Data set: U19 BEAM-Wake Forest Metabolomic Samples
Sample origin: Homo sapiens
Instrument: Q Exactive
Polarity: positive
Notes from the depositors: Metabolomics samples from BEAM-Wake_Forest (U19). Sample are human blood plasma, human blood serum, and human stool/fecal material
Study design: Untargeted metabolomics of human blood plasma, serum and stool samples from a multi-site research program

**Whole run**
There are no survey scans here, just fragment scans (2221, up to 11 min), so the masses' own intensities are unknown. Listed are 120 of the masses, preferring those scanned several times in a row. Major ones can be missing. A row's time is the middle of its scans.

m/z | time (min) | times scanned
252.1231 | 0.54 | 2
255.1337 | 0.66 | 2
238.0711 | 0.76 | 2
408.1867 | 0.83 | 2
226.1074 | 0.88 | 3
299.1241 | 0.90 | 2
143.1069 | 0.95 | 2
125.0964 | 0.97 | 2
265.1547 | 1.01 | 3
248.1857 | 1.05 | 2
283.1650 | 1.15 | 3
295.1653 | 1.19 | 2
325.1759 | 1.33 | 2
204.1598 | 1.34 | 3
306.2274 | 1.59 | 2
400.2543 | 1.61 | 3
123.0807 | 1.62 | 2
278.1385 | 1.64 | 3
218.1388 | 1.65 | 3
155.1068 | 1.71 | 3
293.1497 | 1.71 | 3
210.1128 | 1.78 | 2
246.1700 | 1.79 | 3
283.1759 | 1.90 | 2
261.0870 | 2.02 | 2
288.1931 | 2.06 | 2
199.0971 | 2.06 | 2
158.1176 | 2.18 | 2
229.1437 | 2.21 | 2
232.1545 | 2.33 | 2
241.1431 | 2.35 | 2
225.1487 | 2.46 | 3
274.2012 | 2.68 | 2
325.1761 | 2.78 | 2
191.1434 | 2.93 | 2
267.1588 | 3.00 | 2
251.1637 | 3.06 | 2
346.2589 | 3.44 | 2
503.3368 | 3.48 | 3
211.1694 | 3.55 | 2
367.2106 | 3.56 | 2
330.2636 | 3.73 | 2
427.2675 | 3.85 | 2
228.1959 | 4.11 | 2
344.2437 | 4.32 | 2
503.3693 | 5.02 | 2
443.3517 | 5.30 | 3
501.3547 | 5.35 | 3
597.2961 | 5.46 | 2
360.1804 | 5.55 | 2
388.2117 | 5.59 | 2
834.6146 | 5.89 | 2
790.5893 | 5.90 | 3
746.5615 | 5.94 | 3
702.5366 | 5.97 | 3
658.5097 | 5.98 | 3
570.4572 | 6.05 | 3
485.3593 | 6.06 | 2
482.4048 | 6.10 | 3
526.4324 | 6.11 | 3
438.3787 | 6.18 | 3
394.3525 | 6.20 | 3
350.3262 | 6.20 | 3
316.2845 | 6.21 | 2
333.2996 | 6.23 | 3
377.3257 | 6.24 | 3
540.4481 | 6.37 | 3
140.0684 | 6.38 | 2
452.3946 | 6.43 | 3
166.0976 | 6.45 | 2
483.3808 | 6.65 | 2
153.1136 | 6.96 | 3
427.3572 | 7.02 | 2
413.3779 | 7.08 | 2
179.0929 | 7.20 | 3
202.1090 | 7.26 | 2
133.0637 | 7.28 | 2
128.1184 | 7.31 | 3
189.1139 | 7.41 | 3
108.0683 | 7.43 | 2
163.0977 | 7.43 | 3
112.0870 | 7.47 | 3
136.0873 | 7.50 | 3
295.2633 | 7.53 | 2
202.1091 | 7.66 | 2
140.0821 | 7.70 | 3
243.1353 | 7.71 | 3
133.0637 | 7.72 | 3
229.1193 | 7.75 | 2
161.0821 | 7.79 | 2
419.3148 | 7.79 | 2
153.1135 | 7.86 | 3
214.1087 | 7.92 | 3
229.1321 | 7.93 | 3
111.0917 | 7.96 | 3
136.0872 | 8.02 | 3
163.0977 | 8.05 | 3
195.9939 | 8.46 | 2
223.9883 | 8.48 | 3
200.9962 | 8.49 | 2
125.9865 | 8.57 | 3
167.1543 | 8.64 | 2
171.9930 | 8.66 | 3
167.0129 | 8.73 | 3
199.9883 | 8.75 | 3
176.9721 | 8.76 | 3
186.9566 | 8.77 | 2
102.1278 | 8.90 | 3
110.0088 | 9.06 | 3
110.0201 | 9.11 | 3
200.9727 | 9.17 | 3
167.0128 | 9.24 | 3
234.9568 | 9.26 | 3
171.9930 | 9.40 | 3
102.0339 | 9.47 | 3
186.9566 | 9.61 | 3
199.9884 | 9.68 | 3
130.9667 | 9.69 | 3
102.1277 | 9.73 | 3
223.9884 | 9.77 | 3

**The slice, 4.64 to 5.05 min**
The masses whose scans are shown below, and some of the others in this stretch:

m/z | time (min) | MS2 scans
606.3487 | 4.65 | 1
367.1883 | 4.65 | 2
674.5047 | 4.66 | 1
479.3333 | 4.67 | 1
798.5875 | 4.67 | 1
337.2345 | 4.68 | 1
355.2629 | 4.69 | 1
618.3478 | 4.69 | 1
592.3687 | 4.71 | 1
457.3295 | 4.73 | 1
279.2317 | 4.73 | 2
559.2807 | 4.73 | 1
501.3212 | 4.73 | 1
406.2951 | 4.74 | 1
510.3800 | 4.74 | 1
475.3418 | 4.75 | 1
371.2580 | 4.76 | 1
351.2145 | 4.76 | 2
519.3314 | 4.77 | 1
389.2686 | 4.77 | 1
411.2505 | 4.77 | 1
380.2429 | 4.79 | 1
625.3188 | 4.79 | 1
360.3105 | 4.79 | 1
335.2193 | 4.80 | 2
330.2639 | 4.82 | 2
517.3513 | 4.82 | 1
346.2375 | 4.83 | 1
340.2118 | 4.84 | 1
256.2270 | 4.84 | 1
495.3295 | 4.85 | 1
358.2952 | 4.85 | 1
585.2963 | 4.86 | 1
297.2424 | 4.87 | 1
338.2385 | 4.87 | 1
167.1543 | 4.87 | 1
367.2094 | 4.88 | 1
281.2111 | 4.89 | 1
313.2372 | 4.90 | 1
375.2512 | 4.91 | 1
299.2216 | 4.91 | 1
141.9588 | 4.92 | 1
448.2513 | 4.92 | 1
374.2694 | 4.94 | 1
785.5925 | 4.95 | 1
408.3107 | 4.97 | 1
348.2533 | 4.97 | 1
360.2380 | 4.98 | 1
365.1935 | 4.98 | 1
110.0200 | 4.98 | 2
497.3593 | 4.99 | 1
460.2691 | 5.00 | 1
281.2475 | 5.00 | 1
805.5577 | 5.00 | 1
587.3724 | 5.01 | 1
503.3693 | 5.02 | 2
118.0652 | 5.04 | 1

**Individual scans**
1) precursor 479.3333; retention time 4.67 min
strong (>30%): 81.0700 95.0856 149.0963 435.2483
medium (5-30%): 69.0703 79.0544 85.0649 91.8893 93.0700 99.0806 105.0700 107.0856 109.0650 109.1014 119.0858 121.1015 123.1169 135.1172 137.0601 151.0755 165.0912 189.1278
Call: By mass alone: 149.0963 C10H13O+, 137.0601 C8H9O2+, 135.1172 C10H15+, 123.1169 C9H15+, 121.1015 C9H13+, 119.0858 C9H11+, 109.1014 C8H13+, 109.0650 C7H9O+, 107.0856 C8H11+, 105.0700 C8H9+, 99.0806 C6H11O+, 95.0856 C7H11+, 93.0700 C7H9+, 85.0649 C5H9O+, 81.0700 C6H9+, 79.0544 C6H7+, 69.0703 C5H9+. No confident formula. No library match.

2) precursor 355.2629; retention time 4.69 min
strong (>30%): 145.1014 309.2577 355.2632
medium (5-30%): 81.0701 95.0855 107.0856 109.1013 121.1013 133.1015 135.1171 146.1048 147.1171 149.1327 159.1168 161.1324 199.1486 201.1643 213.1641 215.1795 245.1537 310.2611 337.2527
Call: Ion formula C24H35O2+; adduct and structure open. Confidence 1.00. Likely class: Steroids and steroid derivatives. Possibly formed in the source.
Peaks: 355.2632 precursor | 337.2527 C24H33O+ | 309.2577 C23H33+ | 245.1537 C16H21O2+ | 215.1795 C16H23+ | 213.1641 C16H21+ | 201.1643 C15H21+ | 199.1486 C15H19+ | 161.1324 C12H17+ | 159.1168 C12H15+ | 149.1327 C11H17+ | 147.1171 C11H15+ | 145.1014 C11H13+ | 135.1171 C10H15+ | 133.1015 C10H13+ | 121.1013 C9H13+ | 109.1013 C8H13+ | 107.0856 C8H11+ | 95.0855 C7H11+ | 81.0701 C6H9+

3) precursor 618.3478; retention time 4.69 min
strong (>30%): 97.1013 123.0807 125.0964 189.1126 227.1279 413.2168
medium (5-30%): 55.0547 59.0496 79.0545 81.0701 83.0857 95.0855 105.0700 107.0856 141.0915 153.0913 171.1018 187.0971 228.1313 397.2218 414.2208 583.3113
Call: Candidate ion formulas, none certain: C30H52NO12+ 0.67. Under C30H52NO12+: peaks explained: 583.3113 C30H47O11+, 413.2168 C21H33O8+, 397.2218 C21H33O7+, 227.1279 C12H19O4+, 189.1126 C9H17O4+, 187.0971 C9H15O4+, 171.1018 C9H15O3+, 153.0913 C9H13O2+, 141.0915 C8H13O2+, 125.0964 C8H13O+, 123.0807 C8H11O+, 107.0856 C8H11+, 105.0700 C8H9+, 97.1013 C7H13+, 95.0855 C7H11+, 83.0857 C6H11+, 81.0701 C6H9+, 79.0545 C6H7+, 59.0496 C3H7O+, 55.0547 C4H7+. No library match.

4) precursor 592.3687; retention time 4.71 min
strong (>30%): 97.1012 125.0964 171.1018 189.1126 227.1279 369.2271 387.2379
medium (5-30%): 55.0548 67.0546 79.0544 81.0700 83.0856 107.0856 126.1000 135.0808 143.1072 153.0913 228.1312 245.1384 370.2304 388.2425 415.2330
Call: C29H54NO11+; most likely C29H50O11 as [M+NH4]+. No structure assigned. Confidence 0.99.
Peaks: 415.2330 C21H35O8+ | 387.2379 C20H35O7+ | 369.2271 C20H33O6+ | 245.1384 C12H21O5+ | 227.1279 C12H19O4+ | 189.1126 C9H17O4+ | 171.1018 C9H15O3+ | 153.0913 C9H13O2+ | 143.1072 C8H15O2+ | 135.0808 C9H11O+ | 125.0964 C8H13O+ | 107.0856 C8H11+ | 97.1012 C7H13+ | 83.0856 C6H11+ | 81.0700 C6H9+ | 79.0544 C6H7+ | 67.0546 C5H7+ | 55.0548 C4H7+

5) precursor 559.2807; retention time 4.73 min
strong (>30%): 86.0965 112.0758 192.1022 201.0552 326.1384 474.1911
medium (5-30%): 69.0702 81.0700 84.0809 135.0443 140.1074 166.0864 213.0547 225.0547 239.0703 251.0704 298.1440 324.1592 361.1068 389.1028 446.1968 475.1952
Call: C33H39N2O6+; most likely C33H38N2O6 as [M+H]+. No structure assigned. Confidence 0.97. Likely class: Benzodioxoles.
Peaks: 474.1911 C28H28NO6+ | 446.1968 C27H28NO5+ | 389.1028 C23H17O6+ | 361.1068 C22H17O5+ | 326.1384 C19H20NO4+ | 324.1592 C20H22NO3+ | 298.1440 C18H20NO3+ | 251.0704 C16H11O3+ | 239.0703 C15H11O3+ | 225.0547 C14H9O3+ | 213.0547 C13H9O3+ | 201.0552 C12H9O3+ | 192.1022 C11H14NO2+ | 166.0864 C9H12NO2+ | 140.1074 C8H14NO+ | 135.0443 C8H7O2+ | 112.0758 C6H10NO+ | 86.0965 C5H12N+ | 84.0809 C5H10N+ | 81.0700 C6H9+ | 69.0702 C5H9+

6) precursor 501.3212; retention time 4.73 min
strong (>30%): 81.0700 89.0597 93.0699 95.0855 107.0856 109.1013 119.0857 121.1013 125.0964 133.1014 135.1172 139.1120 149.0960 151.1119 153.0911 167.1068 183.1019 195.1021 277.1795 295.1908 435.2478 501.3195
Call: Ion formula C30H45O6+; adduct and structure open. Confidence 0.99.
Peaks: 501.3195 precursor | 295.1908 C17H27O4+ | 277.1795 C17H25O3+ | 195.1021 C11H15O3+ | 183.1019 C10H15O3+ | 167.1068 C10H15O2+ | 153.0911 C9H13O2+ | 151.1119 C10H15O+ | 149.0960 C10H13O+ | 139.1120 C9H15O+ | 135.1172 C10H15+ | 133.1014 C10H13+ | 125.0964 C8H13O+ | 121.1013 C9H13+ | 119.0857 C9H11+ | 109.1013 C8H13+ | 107.0856 C8H11+ | 95.0855 C7H11+ | 93.0699 C7H9+ | 81.0700 C6H9+

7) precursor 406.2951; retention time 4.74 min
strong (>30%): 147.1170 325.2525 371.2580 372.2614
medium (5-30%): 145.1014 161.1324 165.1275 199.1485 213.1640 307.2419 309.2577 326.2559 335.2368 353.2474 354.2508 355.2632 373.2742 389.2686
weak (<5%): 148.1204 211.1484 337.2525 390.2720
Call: Ion formula C24H40NO4+; adduct and structure open. Confidence 1.00. Likely class: Steroids and steroid derivatives.
Peaks: 389.2686 C24H37O4+ | 371.2580 C24H35O3+ | 353.2474 C24H33O2+ | 335.2368 C24H31O+ | 325.2525 C23H33O+ | 309.2577 C23H33+ | 307.2419 C23H31+ | 213.1640 C16H21+ | 211.1484 C16H19+ | 199.1485 C15H19+ | 165.1275 C11H17O+ | 161.1324 C12H17+ | 147.1170 C11H15+ | 145.1014 C11H13+

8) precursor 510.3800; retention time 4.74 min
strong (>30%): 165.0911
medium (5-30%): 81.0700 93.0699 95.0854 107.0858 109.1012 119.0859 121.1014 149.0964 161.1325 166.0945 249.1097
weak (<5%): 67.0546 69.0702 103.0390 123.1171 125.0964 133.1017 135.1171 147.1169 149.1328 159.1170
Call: C29H52NO6+; most likely C29H48O6 as [M+NH4]+. No structure assigned. Confidence 0.91.
Peaks: 165.0911 C10H13O2+ | 161.1325 C12H17+ | 159.1170 C12H15+ | 149.0964 C10H13O+ | 147.1169 C11H15+ | 135.1171 C10H15+ | 133.1017 C10H13+ | 125.0964 C8H13O+ | 121.1014 C9H13+ | 119.0859 C9H11+ | 109.1012 C8H13+ | 107.0858 C8H11+ | 103.0390 C4H7O3+ | 95.0854 C7H11+ | 93.0699 C7H9+ | 81.0700 C6H9+

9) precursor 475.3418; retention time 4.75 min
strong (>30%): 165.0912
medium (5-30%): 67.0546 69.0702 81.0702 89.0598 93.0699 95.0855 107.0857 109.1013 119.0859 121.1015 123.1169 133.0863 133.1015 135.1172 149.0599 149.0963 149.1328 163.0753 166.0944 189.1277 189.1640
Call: Comes out with scan 8, and together they fit one molecule, C29H48O6, as [M+NH4]+ there and [M+H-H2O]+ here. That would make the ion C29H47O5+.
Peaks: 189.1640 C14H21+ | 189.1277 C13H17O+ | 165.0912 C10H13O2+ | 163.0753 C10H11O2+ | 149.1328 C11H17+ | 149.0963 C10H13O+ | 149.0599 C9H9O2+ | 135.1172 C10H15+ | 133.1015 C10H13+ | 123.1169 C9H15+ | 121.1015 C9H13+ | 119.0859 C9H11+ | 109.1013 C8H13+ | 107.0857 C8H11+ | 95.0855 C7H11+ | 93.0699 C7H9+ | 81.0702 C6H9+ | 69.0702 C5H9+ | 67.0546 C5H7+

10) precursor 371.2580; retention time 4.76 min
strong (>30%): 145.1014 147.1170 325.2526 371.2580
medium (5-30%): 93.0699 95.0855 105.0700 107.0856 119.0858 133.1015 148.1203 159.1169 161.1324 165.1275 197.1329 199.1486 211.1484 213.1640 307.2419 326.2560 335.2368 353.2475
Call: Ion formula C24H35O3+; adduct and structure open. Confidence 1.00. Likely class: Steroids and steroid derivatives.
Peaks: 371.2580 precursor | 353.2475 C24H33O2+ | 335.2368 C24H31O+ | 325.2526 C23H33O+ | 307.2419 C23H31+ | 213.1640 C16H21+ | 211.1484 C16H19+ | 199.1486 C15H19+ | 197.1329 C15H17+ | 165.1275 C11H17O+ | 161.1324 C12H17+ | 159.1169 C12H15+ | 147.1170 C11H15+ | 145.1014 C11H13+ | 133.1015 C10H13+ | 119.0858 C9H11+ | 107.0856 C8H11+ | 105.0700 C8H9+ | 95.0855 C7H11+ | 93.0699 C7H9+

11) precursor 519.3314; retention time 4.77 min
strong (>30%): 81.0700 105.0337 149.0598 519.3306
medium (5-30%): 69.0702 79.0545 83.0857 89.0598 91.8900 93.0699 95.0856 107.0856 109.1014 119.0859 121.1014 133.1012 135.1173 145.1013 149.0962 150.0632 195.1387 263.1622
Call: Tentative composition C30H47O7+. Confidence 0.81.
Peaks: 519.3306 precursor | 195.1387 C12H19O2+ | 149.0962 C10H13O+ | 149.0598 C9H9O2+ | 145.1013 C11H13+ | 135.1173 C10H15+ | 133.1012 C10H13+ | 121.1014 C9H13+ | 119.0859 C9H11+ | 109.1014 C8H13+ | 107.0856 C8H11+ | 105.0337 C7H5O+ | 95.0856 C7H11+ | 93.0699 C7H9+ | 83.0857 C6H11+ | 81.0700 C6H9+ | 79.0545 C6H7+ | 69.0702 C5H9+

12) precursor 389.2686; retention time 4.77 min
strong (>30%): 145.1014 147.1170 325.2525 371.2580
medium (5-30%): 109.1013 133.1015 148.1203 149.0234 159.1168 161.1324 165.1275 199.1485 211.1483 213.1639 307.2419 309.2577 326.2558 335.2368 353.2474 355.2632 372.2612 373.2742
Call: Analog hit: 12-Ketolithocholic acid | CC(CCC(=O)O)C1CCC2C3CCC4CC(O)CCC4(C)C3CC(=O)C12C | [M+H-H2O]+ | delta +15.9949 | +O. That gives C24H37O4+. The scaffold is a hypothesis.
Peaks: 371.2580 C24H35O3+ | 353.2474 C24H33O2+ | 335.2368 C24H31O+ | 325.2525 C23H33O+ | 309.2577 C23H33+ | 213.1639 C16H21+ | 211.1483 C16H19+ | 199.1485 C15H19+ | 165.1275 C11H17O+ | 161.1324 C12H17+ | 159.1168 C12H15+ | 147.1170 C11H15+ | 145.1014 C11H13+ | 133.1015 C10H13+ | 109.1013 C8H13+

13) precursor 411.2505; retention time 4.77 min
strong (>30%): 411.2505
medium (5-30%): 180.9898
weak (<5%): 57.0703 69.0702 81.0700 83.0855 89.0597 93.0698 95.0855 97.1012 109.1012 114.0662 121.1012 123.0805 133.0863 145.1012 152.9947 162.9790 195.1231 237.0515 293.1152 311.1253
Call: Ion formula C24H36NaO4+; adduct and structure open. This ion alone may not settle the call. Confidence 0.91.
Peaks: 411.2505 precursor | 311.1253 C17H20NaO4+ | 145.1012 C11H13+ | 123.0805 C8H11O+ | 121.1012 C9H13+ | 109.1012 C8H13+ | 97.1012 C7H13+ | 95.0855 C7H11+ | 93.0698 C7H9+ | 83.0855 C6H11+ | 81.0700 C6H9+ | 69.0702 C5H9+ | 57.0703 C4H9+

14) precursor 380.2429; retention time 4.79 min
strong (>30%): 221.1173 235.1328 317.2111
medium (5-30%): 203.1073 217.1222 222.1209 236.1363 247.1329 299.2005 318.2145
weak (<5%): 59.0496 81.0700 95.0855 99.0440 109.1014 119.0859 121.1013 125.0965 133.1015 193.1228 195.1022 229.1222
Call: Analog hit: methyl (4aR)-5,6-dihydroxy-1,1-dimethyl-7-propan-2-yl-2,3,4,9,10,10a-hexahydrophenanthrene-4a-carboxylate | COC(=O)C12CCCC(C)(C)C1CCc1cc(C(C)C)c(O)c(O)c12 | [M+NH4]+ | delta +15.9949 | +O. Likely C21H30O5, observed as [M+NH4]+. The link is tentative.
Peaks: 317.2111 C20H29O3+ | 247.1329 C15H19O3+ | 235.1328 C14H19O3+ | 221.1173 C13H17O3+ | 217.1222 C14H17O2+ | 203.1073 C13H15O2+ | 195.1022 C11H15O3+ | 193.1228 C12H17O2+ | 133.1015 C10H13+ | 125.0965 C8H13O+ | 109.1014 C8H13+ | 95.0855 C7H11+

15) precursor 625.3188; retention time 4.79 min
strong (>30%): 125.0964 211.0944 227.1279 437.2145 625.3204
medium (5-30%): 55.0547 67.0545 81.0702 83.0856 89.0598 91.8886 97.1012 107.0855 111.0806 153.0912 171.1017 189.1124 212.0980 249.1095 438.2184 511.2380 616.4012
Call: Tentative composition C30H50NaO12+.
Peaks: 625.3204 precursor | 437.2145 C21H34NaO8+ | 249.1095 C12H18NaO4+ | 227.1279 C12H19O4+ | 211.0944 C9H16NaO4+ | 189.1124 C9H17O4+ | 171.1017 C9H15O3+ | 153.0912 C9H13O2+ | 125.0964 C8H13O+ | 111.0806 C7H11O+ | 107.0855 C8H11+ | 97.1012 C7H13+ | 89.0598 C4H9O2+ | 83.0856 C6H11+ | 81.0702 C6H9+ | 67.0545 C5H7+ | 55.0547 C4H7+

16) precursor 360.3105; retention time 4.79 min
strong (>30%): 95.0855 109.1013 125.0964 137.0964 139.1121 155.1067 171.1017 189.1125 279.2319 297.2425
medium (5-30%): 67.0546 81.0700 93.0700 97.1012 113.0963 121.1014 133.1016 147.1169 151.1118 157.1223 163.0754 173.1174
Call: C20H42NO4+; most likely C20H38O4 as [M+NH4]+. No structure assigned. Confidence 0.80.
Peaks: 297.2425 C18H33O3+ | 279.2319 C18H31O2+ | 189.1125 C9H17O4+ | 173.1174 C9H17O3+ | 171.1017 C9H15O3+ | 157.1223 C9H17O2+ | 155.1067 C9H15O2+ | 151.1118 C10H15O+ | 147.1169 C11H15+ | 139.1121 C9H15O+ | 137.0964 C9H13O+ | 133.1016 C10H13+ | 125.0964 C8H13O+ | 121.1014 C9H13+ | 113.0963 C7H13O+ | 109.1013 C8H13+ | 97.1012 C7H13+ | 95.0855 C7H11+ | 93.0700 C7H9+ | 81.0700 C6H9+ | 67.0546 C5H7+

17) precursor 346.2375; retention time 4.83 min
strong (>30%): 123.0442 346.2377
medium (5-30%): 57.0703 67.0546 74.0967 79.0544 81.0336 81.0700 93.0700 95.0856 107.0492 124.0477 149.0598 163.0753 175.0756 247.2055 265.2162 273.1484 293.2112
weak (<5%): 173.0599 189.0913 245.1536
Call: C21H32NO3+; most likely C21H31NO3 as [M+H]+. No structure assigned. Confidence 0.95. Likely class: Phenols.
Ranked candidates for C21H31NO3 [M+H]+: CC(C)CNC(=O)C=CC=CCCCCCCc1ccc(O)c(O)c1 (in silico) 21% | something else 79%
Peaks: 346.2377 precursor | 293.2112 C18H29O3+ | 273.1484 C17H21O3+ | 265.2162 C17H29O2+ | 247.2055 C17H27O+ | 245.1536 C16H21O2+ | 189.0913 C12H13O2+ | 175.0756 C11H11O2+ | 173.0599 C11H9O2+ | 163.0753 C10H11O2+ | 149.0598 C9H9O2+ | 123.0442 C7H7O2+ | 107.0492 C7H7O+ | 95.0856 C7H11+ | 93.0700 C7H9+ | 81.0700 C6H9+ | 81.0336 C5H5O+ | 79.0544 C6H7+ | 74.0967 C4H12N+ | 67.0546 C5H7+ | 57.0703 C4H9+

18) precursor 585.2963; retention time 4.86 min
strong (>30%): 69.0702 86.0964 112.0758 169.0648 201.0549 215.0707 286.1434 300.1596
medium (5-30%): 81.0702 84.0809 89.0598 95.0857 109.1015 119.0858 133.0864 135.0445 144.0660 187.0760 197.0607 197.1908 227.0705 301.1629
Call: Tentative composition C35H41N2O6+. Confidence 0.59. Likely class: Benzodioxoles.
Peaks: 300.1596 C18H22NO3+ | 286.1434 C17H20NO3+ | 227.0705 C14H11O3+ | 215.0707 C13H11O3+ | 201.0549 C12H9O3+ | 197.1908 C13H25O+ | 197.0607 C13H9O2+ | 187.0760 C12H11O2+ | 169.0648 C12H9O+ | 144.0660 C6H10NO3+ | 135.0445 C8H7O2+ | 119.0858 C9H11+ | 112.0758 C6H10NO+ | 109.1015 C8H13+ | 95.0857 C7H11+ | 86.0964 C5H12N+ | 84.0809 C5H10N+ | 81.0702 C6H9+ | 69.0702 C5H9+

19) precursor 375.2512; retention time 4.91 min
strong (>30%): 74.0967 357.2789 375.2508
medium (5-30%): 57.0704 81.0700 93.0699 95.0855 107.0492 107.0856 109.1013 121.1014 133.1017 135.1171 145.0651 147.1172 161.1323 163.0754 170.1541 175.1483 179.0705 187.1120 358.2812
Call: C21H36NaO4+; most likely C21H36O4 as [M+Na]+. No structure assigned. This scan alone may not settle the call. Confidence 0.88.
Peaks: 375.2508 precursor | 187.1120 C13H15O+ | 179.0705 C10H11O3+ | 175.1483 C13H19+ | 163.0754 C10H11O2+ | 161.1323 C12H17+ | 147.1172 C11H15+ | 145.0651 C10H9O+ | 135.1171 C10H15+ | 133.1017 C10H13+ | 121.1014 C9H13+ | 109.1013 C8H13+ | 107.0856 C8H11+ | 107.0492 C7H7O+ | 95.0855 C7H11+ | 93.0699 C7H9+ | 81.0700 C6H9+ | 57.0704 C4H9+

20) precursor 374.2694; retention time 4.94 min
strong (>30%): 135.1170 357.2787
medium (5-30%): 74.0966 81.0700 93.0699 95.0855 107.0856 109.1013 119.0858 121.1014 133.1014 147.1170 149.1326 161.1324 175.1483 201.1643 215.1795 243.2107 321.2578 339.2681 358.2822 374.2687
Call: Tentative composition C23H36NO3+. This ion alone may not settle the call. Confidence 0.65.
Peaks: 374.2687 precursor | 243.2107 C18H27+ | 215.1795 C16H23+ | 201.1643 C15H21+ | 175.1483 C13H19+ | 161.1324 C12H17+ | 149.1326 C11H17+ | 147.1170 C11H15+ | 135.1170 C10H15+ | 133.1014 C10H13+ | 121.1014 C9H13+ | 119.0858 C9H11+ | 109.1013 C8H13+ | 107.0856 C8H11+ | 95.0855 C7H11+ | 93.0699 C7H9+ | 81.0700 C6H9+ | 74.0966 C4H12N+

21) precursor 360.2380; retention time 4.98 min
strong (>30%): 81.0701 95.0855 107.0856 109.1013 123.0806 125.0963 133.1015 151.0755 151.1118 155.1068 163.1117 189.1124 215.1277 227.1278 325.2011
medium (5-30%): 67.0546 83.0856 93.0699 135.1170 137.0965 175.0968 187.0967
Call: Ion formula C18H34NO6+; adduct and structure open. Confidence 0.96.
Peaks: 325.2011 C18H29O5+ | 227.1278 C12H19O4+ | 215.1277 C11H19O4+ | 189.1124 C9H17O4+ | 187.0967 C9H15O4+ | 175.0968 C8H15O4+ | 163.1117 C11H15O+ | 155.1068 C9H15O2+ | 151.1118 C10H15O+ | 151.0755 C9H11O2+ | 137.0965 C9H13O+ | 135.1170 C10H15+ | 133.1015 C10H13+ | 125.0963 C8H13O+ | 123.0806 C8H11O+ | 109.1013 C8H13+ | 107.0856 C8H11+ | 95.0855 C7H11+ | 93.0699 C7H9+ | 83.0856 C6H11+ | 81.0701 C6H9+ | 67.0546 C5H7+

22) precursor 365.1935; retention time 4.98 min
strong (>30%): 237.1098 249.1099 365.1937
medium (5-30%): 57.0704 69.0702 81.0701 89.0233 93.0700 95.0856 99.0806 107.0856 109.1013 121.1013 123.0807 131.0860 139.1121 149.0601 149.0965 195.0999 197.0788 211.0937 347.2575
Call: Tentative composition C18H30NaO6+. Confidence 0.81.
Peaks: 365.1937 precursor | 249.1099 C12H18NaO4+ | 237.1098 C11H18NaO4+ | 211.0937 C9H16NaO4+ | 197.0788 C8H14NaO4+ | 195.0999 C9H16NaO3+ | 149.0965 C10H13O+ | 149.0601 C9H9O2+ | 139.1121 C9H15O+ | 131.0860 C10H11+ | 123.0807 C8H11O+ | 121.1013 C9H13+ | 109.1013 C8H13+ | 107.0856 C8H11+ | 99.0806 C6H11O+ | 95.0856 C7H11+ | 93.0700 C7H9+ | 89.0233 C3H5O3+ | 81.0701 C6H9+ | 69.0702 C5H9+ | 57.0704 C4H9+

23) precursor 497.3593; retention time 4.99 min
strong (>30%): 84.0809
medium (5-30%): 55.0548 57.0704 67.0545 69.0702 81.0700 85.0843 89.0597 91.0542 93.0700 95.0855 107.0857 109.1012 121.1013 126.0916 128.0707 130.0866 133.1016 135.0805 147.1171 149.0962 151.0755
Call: Candidate ion formulas, none certain: C27H49N2O6+ 0.78. Under C27H49N2O6+: peaks explained: 151.0755 C9H11O2+, 149.0962 C10H13O+, 147.1171 C11H15+, 135.0805 C9H11O+, 133.1016 C10H13+, 130.0866 C6H12NO2+, 128.0707 C6H10NO2+, 126.0916 C7H12NO+, 121.1013 C9H13+, 109.1012 C8H13+, 107.0857 C8H11+, 95.0855 C7H11+, 93.0700 C7H9+, 91.0542 C7H7+, 84.0809 C5H10N+, 81.0700 C6H9+, 69.0702 C5H9+, 67.0545 C5H7+, 57.0704 C4H9+, 55.0548 C4H7+. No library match.

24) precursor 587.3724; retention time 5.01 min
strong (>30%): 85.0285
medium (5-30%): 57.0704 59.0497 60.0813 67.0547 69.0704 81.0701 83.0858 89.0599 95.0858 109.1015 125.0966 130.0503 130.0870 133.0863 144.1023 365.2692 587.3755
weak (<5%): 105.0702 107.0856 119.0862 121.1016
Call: By mass alone: 144.1023 C7H14NO2+, 133.0863 C6H13O3+, 130.0870 C6H12NO2+, 130.0503 C5H8NO3+, 125.0966 C8H13O+, 109.1015 C8H13+, 95.0858 C7H11+, 89.0599 C4H9O2+, 85.0285 C4H5O2+, 83.0858 C6H11+, 81.0701 C6H9+, 69.0704 C5H9+, 67.0547 C5H7+, 60.0813 C3H10N+, 59.0497 C3H7O+, 57.0704 C4H9+. Candidate ion formulas, none certain: C30H55N2O7S+ 0.10. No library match.

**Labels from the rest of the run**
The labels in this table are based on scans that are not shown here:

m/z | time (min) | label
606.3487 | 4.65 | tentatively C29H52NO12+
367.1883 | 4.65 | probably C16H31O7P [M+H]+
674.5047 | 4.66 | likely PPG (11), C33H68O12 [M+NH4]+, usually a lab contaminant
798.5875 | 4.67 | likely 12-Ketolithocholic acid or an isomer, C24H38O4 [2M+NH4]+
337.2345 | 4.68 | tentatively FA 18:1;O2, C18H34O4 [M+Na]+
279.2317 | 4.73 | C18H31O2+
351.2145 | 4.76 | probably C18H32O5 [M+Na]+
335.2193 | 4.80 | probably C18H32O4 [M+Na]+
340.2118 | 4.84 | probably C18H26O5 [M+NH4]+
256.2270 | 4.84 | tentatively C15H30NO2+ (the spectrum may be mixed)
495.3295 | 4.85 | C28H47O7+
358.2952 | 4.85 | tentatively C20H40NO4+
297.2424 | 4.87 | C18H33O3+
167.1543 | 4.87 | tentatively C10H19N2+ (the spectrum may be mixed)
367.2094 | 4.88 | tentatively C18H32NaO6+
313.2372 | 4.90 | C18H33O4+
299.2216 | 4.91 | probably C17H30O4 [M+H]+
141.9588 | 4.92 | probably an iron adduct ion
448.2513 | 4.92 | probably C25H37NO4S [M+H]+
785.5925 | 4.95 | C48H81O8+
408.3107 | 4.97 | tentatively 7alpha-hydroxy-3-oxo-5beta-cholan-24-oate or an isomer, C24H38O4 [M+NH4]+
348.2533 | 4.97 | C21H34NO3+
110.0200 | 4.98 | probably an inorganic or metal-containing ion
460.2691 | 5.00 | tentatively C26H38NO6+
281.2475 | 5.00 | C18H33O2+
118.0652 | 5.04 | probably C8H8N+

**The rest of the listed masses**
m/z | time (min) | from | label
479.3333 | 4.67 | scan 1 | unknown
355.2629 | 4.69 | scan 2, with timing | probably [M+H-2H2O]+ of the molecule that gives 798.5875 (likely 12-Ketolithocholic acid or an isomer)
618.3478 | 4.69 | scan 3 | unknown
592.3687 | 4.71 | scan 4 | probably C29H50O11 [M+NH4]+
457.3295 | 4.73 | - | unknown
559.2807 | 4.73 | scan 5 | probably C33H38N2O6 [M+H]+
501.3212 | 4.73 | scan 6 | C30H45O6+
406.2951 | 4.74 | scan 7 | C24H40NO4+
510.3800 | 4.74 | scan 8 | probably C29H48O6 [M+NH4]+
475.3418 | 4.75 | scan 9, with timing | probably [M+H-H2O]+ of the molecule that gives 510.3800 (C29H48O6)
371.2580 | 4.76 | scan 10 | C24H35O3+
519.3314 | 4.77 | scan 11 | tentatively C30H47O7+
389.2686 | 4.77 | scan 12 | C24H37O4+
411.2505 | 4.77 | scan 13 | probably C24H36NaO4+
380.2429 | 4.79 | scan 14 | probably C21H30O5 [M+NH4]+
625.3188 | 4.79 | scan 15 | tentatively C30H50NaO12+
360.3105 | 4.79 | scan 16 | probably C20H38O4 [M+NH4]+
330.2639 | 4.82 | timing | probably [M+NH4]+ of the molecule that gives 335.2193 (C18H32O4)
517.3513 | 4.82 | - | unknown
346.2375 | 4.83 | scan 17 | probably C21H31NO3 [M+H]+
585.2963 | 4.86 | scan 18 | tentatively C35H41N2O6+
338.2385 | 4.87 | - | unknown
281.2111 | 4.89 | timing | probably [M+H-H2O]+ of the molecule that gives 299.2216 (C17H30O4)
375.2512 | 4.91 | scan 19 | probably C21H36O4 [M+Na]+
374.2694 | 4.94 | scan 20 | tentatively C23H36NO3+
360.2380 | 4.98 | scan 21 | C18H34NO6+
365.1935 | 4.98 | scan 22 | tentatively C18H30NaO6+
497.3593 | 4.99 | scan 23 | unknown
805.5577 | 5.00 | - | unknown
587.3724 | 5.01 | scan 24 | unknown
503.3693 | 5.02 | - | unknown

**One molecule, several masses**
- At 4.67 min, 2 masses probably come from one molecule, likely 12-Ketolithocholic acid or an isomer (C24H38O4): 798.5875 [2M+NH4]+ and 355.2629 [M+H-2H2O]+.
- At 4.74 min, 2 masses probably come from one molecule, C29H48O6: 510.3800 [M+NH4]+ and 475.3418 [M+H-H2O]+.
- At 4.80 min, 2 masses probably come from one molecule, C18H32O4: 335.2193 [M+Na]+ and 330.2639 [M+NH4]+.
- At 4.91 min, 2 masses probably come from one molecule, C17H30O4: 299.2216 [M+H]+ and 281.2111 [M+H-H2O]+.